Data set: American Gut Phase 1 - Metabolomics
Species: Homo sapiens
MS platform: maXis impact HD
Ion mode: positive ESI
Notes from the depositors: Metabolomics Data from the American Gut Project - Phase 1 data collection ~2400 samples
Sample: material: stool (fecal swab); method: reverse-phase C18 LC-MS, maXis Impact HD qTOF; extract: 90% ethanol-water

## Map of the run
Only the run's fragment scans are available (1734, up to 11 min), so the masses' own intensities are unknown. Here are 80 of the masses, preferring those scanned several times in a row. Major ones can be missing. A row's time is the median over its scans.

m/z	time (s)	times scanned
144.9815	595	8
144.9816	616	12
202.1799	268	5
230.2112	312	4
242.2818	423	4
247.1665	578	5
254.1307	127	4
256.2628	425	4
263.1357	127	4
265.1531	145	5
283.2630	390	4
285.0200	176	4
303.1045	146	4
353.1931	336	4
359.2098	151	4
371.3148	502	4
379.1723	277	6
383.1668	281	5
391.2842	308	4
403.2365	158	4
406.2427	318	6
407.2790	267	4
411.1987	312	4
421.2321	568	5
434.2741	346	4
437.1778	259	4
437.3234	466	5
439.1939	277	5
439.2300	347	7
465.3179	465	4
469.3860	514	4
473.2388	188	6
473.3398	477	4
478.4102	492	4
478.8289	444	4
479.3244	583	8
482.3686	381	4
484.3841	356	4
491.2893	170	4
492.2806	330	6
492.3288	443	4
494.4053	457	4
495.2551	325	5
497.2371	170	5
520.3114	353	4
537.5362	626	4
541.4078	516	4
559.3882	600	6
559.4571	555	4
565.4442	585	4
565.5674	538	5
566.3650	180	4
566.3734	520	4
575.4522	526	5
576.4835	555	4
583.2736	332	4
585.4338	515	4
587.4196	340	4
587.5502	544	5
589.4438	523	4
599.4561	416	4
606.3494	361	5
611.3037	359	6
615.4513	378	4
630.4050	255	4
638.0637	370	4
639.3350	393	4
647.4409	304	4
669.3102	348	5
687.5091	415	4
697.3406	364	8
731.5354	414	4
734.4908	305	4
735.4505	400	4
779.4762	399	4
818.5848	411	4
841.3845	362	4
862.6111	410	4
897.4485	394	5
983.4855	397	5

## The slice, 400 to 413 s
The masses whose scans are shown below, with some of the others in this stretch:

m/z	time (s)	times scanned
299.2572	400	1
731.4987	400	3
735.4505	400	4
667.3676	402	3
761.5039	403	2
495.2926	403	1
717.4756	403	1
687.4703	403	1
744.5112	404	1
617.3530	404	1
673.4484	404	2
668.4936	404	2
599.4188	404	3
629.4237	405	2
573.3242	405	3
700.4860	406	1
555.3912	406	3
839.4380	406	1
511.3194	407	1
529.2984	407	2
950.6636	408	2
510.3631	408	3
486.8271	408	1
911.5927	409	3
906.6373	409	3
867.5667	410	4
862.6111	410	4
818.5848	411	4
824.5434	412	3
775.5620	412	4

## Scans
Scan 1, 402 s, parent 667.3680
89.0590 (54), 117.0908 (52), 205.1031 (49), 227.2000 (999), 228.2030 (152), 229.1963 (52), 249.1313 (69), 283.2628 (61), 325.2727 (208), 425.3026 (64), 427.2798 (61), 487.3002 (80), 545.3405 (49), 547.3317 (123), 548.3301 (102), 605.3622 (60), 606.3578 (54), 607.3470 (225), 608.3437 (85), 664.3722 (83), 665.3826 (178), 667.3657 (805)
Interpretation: Precursor loses C2H4O2 to 607.3470. Fragments with one fitting formula: 89.0590 C4H9O2+.

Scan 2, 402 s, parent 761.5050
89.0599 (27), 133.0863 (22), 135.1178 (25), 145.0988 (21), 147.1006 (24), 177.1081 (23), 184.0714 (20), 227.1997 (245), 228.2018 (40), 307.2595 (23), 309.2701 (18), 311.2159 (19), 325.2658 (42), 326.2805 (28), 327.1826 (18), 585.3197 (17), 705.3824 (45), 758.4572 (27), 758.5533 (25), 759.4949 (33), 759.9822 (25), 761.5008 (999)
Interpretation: Ion formula probably C40H73O13+. Estimated probability 0.58. Likely class: Phenol ethers.
Ranked candidates for C40H72O13 [M+H]+: CCCCCCCCCCCC(=O)OCCOCCOCCOCCOCCOCCOCCOCCOCCOCCOCCOc1ccccc1 (0.21); something else (0.79)
Annotated peaks: 89.0599 C4H9O2+; 133.0863 C6H13O3+; 147.1006 C7H15O3+; 227.1997 C14H27O2+; 761.5008 C40H73O13+ precursor

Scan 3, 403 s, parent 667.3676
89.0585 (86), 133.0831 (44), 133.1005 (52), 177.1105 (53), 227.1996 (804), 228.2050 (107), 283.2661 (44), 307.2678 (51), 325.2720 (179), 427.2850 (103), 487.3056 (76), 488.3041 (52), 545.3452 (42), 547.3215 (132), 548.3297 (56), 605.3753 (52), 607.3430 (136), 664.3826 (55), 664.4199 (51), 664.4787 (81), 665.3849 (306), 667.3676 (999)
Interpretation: Precursor loses C2H4O2 to 607.3430. Fragments with one fitting formula: 133.1005 C10H13+, 89.0585 C4H9O2+.

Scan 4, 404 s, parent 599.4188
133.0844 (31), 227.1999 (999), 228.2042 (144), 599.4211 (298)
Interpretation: Ion formula probably C33H59O9+. A better scan would help confirm this. Estimated probability 0.83.
Ranked candidates for C33H60O10 [M+H-H2O]+: Nonoxynol-9, CCCCCCCCCc1ccc(OCCOCCOCCOCCOCCOCCOCCOCCOCCO)cc1 (0.19); something else (0.81)
Annotated peaks: 227.1999 C14H27O2+; 599.4211 C33H59O9+ precursor

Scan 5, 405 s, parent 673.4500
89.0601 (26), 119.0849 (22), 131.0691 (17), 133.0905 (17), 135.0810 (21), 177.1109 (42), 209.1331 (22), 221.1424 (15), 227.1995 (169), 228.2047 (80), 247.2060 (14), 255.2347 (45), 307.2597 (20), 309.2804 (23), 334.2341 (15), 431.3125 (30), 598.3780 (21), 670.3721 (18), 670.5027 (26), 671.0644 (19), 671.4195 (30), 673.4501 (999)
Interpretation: Ion formula probably C36H65O11+.

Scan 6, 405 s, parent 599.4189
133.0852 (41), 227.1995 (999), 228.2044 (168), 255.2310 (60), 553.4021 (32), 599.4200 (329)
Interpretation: Ion formula probably C33H59O9+. A better scan would help confirm this. Estimated probability 0.80.
Ranked candidates for C33H60O10 [M+H-H2O]+: Nonoxynol-9, CCCCCCCCCc1ccc(OCCOCCOCCOCCOCCOCCOCCOCCOCCO)cc1 (0.19); something else (0.81)
Annotated peaks: 227.1995 C14H27O2+; 255.2310 C16H31O2+; 599.4200 C33H59O9+ precursor

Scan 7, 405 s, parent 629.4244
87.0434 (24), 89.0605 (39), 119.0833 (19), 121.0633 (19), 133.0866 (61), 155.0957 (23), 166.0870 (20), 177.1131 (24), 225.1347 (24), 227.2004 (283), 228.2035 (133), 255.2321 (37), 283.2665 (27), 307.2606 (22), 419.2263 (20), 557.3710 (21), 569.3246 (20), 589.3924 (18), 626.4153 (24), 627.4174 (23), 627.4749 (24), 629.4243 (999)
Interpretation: Ion formula probably C34H61O10+. Estimated probability 0.59.
Ranked candidates for C34H60O10 [M+H]+: CCCCCCCCCCCC(=O)OCCOCCOCCOCCOCCOCCOCCOCCOc1ccccc1 (0.19); something else (0.81)
Annotated peaks: 87.0434 C4H7O2+; 227.2004 C14H27O2+; 255.2321 C16H31O2+; 419.2263 C20H35O9+; 589.3924 C31H57O10+ (C3H4 lost); 629.4243 C34H61O10+ precursor

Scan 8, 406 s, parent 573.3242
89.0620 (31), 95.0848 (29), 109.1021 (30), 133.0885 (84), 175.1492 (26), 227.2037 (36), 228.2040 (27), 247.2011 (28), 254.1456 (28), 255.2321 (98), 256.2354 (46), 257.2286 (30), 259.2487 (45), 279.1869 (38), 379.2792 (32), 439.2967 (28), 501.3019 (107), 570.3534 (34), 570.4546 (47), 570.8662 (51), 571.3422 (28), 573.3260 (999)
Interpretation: Fragments with one fitting formula: 95.0848 C7H11+.

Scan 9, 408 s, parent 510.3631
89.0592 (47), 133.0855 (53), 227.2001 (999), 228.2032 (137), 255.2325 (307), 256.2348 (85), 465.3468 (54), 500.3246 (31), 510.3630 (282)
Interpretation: Ion formula probably C25H52NO9+. Estimated probability 0.66.
Ranked candidates for C25H48O9 [M+NH4]+: CCCCCCCCCCCC(=O)OCCOCCOCCOCCOCCOCC(=O)OC (0.42); CCCCCCCCCCCC(=O)OCCOCCOCCOCCOCCOCCC(=O)O (0.12); something else (0.46)
Annotated peaks: 89.0592 C4H9O2+; 133.0855 C6H13O3+; 227.2001 C14H27O2+; 255.2325 C16H31O2+; 510.3630 C25H52NO9+ precursor

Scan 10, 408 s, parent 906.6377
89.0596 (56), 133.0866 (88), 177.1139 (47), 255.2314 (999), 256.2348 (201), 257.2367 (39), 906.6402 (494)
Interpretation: Likely CCCCCCCCCCCCCC(=O)OCCOCCOCCOCCOCCOCCOCCOCCOCCOCCOCCOCCOCCOCCOCCO or a close isomer (C44H88O17, [M+NH4]+). Estimated probability 0.77. Likely class: Fatty Acyls.
Annotated peaks: 89.0596 C4H9O2+; 133.0866 C6H13O3+; 255.2314 C16H31O2+; 906.6402 C44H92NO17+ precursor

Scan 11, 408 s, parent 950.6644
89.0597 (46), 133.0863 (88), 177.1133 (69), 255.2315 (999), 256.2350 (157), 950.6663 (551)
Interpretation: Likely CCCCCCCCCCCCCC(=O)OCCOCCOCCOCCOCCOCCOCCOCCOCCOCCOCCOCCOCCOCCOCCOCCO or a close isomer (C46H92O18, [M+NH4]+). Estimated probability 0.72. Likely class: Fatty Acyls.
Annotated peaks: 89.0597 C4H9O2+; 133.0863 C6H13O3+; 255.2315 C16H31O2+; 950.6663 C46H96NO18+ precursor

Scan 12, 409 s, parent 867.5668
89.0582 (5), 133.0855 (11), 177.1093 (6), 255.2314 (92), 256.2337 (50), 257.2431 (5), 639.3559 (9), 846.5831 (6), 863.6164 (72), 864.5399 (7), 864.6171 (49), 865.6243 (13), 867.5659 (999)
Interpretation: Ion formula probably C42H84NaO16+. Another ion of the same compound would help confirm this.

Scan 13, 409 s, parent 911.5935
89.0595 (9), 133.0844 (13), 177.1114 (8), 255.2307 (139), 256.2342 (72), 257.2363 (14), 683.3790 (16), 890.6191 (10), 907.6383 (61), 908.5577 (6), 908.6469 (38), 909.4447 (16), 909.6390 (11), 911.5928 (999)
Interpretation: Appears at about the same time as scan 10, and the two masses fit one molecule, C44H88O17, as [M+NH4]+ there and [M+Na]+ here. Likely CCCCCCCCCCCCCC(=O)OCCOCCOCCOCCOCCOCCOCCOCCOCCOCCOCCOCCOCCOCCOCCO or a close isomer (C44H88O17, [M+Na]+).

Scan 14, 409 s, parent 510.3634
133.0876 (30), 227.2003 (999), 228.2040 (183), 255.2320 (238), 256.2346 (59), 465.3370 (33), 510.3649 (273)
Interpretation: Ion C25H52NO9+, likely [M+NH4]+ of C25H48O9; structure open. A better scan would help confirm this. Estimated probability 0.73.
Ranked candidates for C25H48O9 [M+NH4]+: CCCCCCCCCCCC(=O)OCCOCCOCCOCCOCCOCCC(=O)O (0.34); CCCCCCCCCCCC(=O)OCCOCCOCCOCCOCCOCC(=O)OC (0.12); something else (0.54)
Annotated peaks: 227.2003 C14H27O2+; 255.2320 C16H31O2+; 510.3649 C25H52NO9+ precursor

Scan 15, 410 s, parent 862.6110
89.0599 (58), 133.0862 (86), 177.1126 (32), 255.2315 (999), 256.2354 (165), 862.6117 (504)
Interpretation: Likely CCCCCCCCCCCCCC(=O)OCCOCCOCCOCCOCCOCCOCCOCCOCCOCCOCCOCCOCCOCCO or a close isomer (C42H84O16, [M+NH4]+). Estimated probability 0.78. Likely class: Fatty Acyls.
Annotated peaks: 89.0599 C4H9O2+; 133.0862 C6H13O3+; 255.2315 C16H31O2+; 862.6117 C42H88NO16+ precursor

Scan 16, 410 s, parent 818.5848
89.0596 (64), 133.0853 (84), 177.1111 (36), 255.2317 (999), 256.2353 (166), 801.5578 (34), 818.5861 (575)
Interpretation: Likely CCCCCCCCCCCCCC(=O)OCCOCCOCCOCCOCCOCCOCCOCCOCCOCCOCCOCCOCCO or a close isomer (C40H80O15, [M+NH4]+). Estimated probability 0.78. Likely class: Fatty Acyls.
Annotated peaks: 89.0596 C4H9O2+; 133.0853 C6H13O3+; 255.2317 C16H31O2+; 818.5861 C40H84NO15+ precursor

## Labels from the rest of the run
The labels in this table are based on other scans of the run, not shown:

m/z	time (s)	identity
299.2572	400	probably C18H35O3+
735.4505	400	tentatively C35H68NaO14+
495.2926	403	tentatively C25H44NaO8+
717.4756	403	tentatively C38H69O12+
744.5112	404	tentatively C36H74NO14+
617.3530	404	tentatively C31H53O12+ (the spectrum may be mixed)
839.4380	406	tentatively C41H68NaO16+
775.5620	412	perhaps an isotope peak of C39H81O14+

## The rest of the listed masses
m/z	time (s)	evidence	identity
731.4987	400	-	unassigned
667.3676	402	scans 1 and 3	unassigned
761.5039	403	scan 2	tentatively C40H73O13+
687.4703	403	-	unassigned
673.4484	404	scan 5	tentatively C36H65O11+
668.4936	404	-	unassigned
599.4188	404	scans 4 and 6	tentatively C33H59O9+
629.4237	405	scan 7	tentatively C34H61O10+
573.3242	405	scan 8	unassigned
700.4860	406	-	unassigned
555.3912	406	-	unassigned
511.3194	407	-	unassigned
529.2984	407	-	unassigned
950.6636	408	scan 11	likely CCCCCCCCCCCCCC(=O)OCCOCCOCCOCCOCCOCCOCCOCCOCCOCCOCCOCCOCCOCCOCCOCCO or an isomer, C46H92O18 [M+NH4]+, usually a lab contaminant
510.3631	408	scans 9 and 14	probably C25H48O9 [M+NH4]+
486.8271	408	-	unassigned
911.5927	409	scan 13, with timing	probably [M+Na]+ of the molecule that gives 906.6373 (C44H88O17), usually a lab contaminant
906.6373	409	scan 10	likely CCCCCCCCCCCCCC(=O)OCCOCCOCCOCCOCCOCCOCCOCCOCCOCCOCCOCCOCCOCCOCCO or an isomer, C44H88O17 [M+NH4]+, usually a lab contaminant
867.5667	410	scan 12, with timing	probably [M+Na]+ of the molecule that gives 862.6111 (C42H84O16), usually a lab contaminant
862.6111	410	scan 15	likely CCCCCCCCCCCCCC(=O)OCCOCCOCCOCCOCCOCCOCCOCCOCCOCCOCCOCCOCCOCCO or an isomer, C42H84O16 [M+NH4]+, usually a lab contaminant
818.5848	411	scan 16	likely CCCCCCCCCCCCCC(=O)OCCOCCOCCOCCOCCOCCOCCOCCOCCOCCOCCOCCOCCO or an isomer, C40H80O15 [M+NH4]+, usually a lab contaminant
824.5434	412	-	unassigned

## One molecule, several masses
- At 409 s, 2 masses probably come from one molecule, likely CCCCCCCCCCCCCC(=O)OCCOCCOCCOCCOCCOCCOCCOCCOCCOCCOCCOCCOCCOCCOCCO or an isomer (C44H88O17), usually a lab contaminant: 906.6373 [M+NH4]+ and 911.5927 [M+Na]+.
- At 410 s, 2 masses probably come from one molecule, likely CCCCCCCCCCCCCC(=O)OCCOCCOCCOCCOCCOCCOCCOCCOCCOCCOCCOCCOCCOCCO or an isomer (C42H84O16), usually a lab contaminant: 862.6111 [M+NH4]+ and 867.5667 [M+Na]+.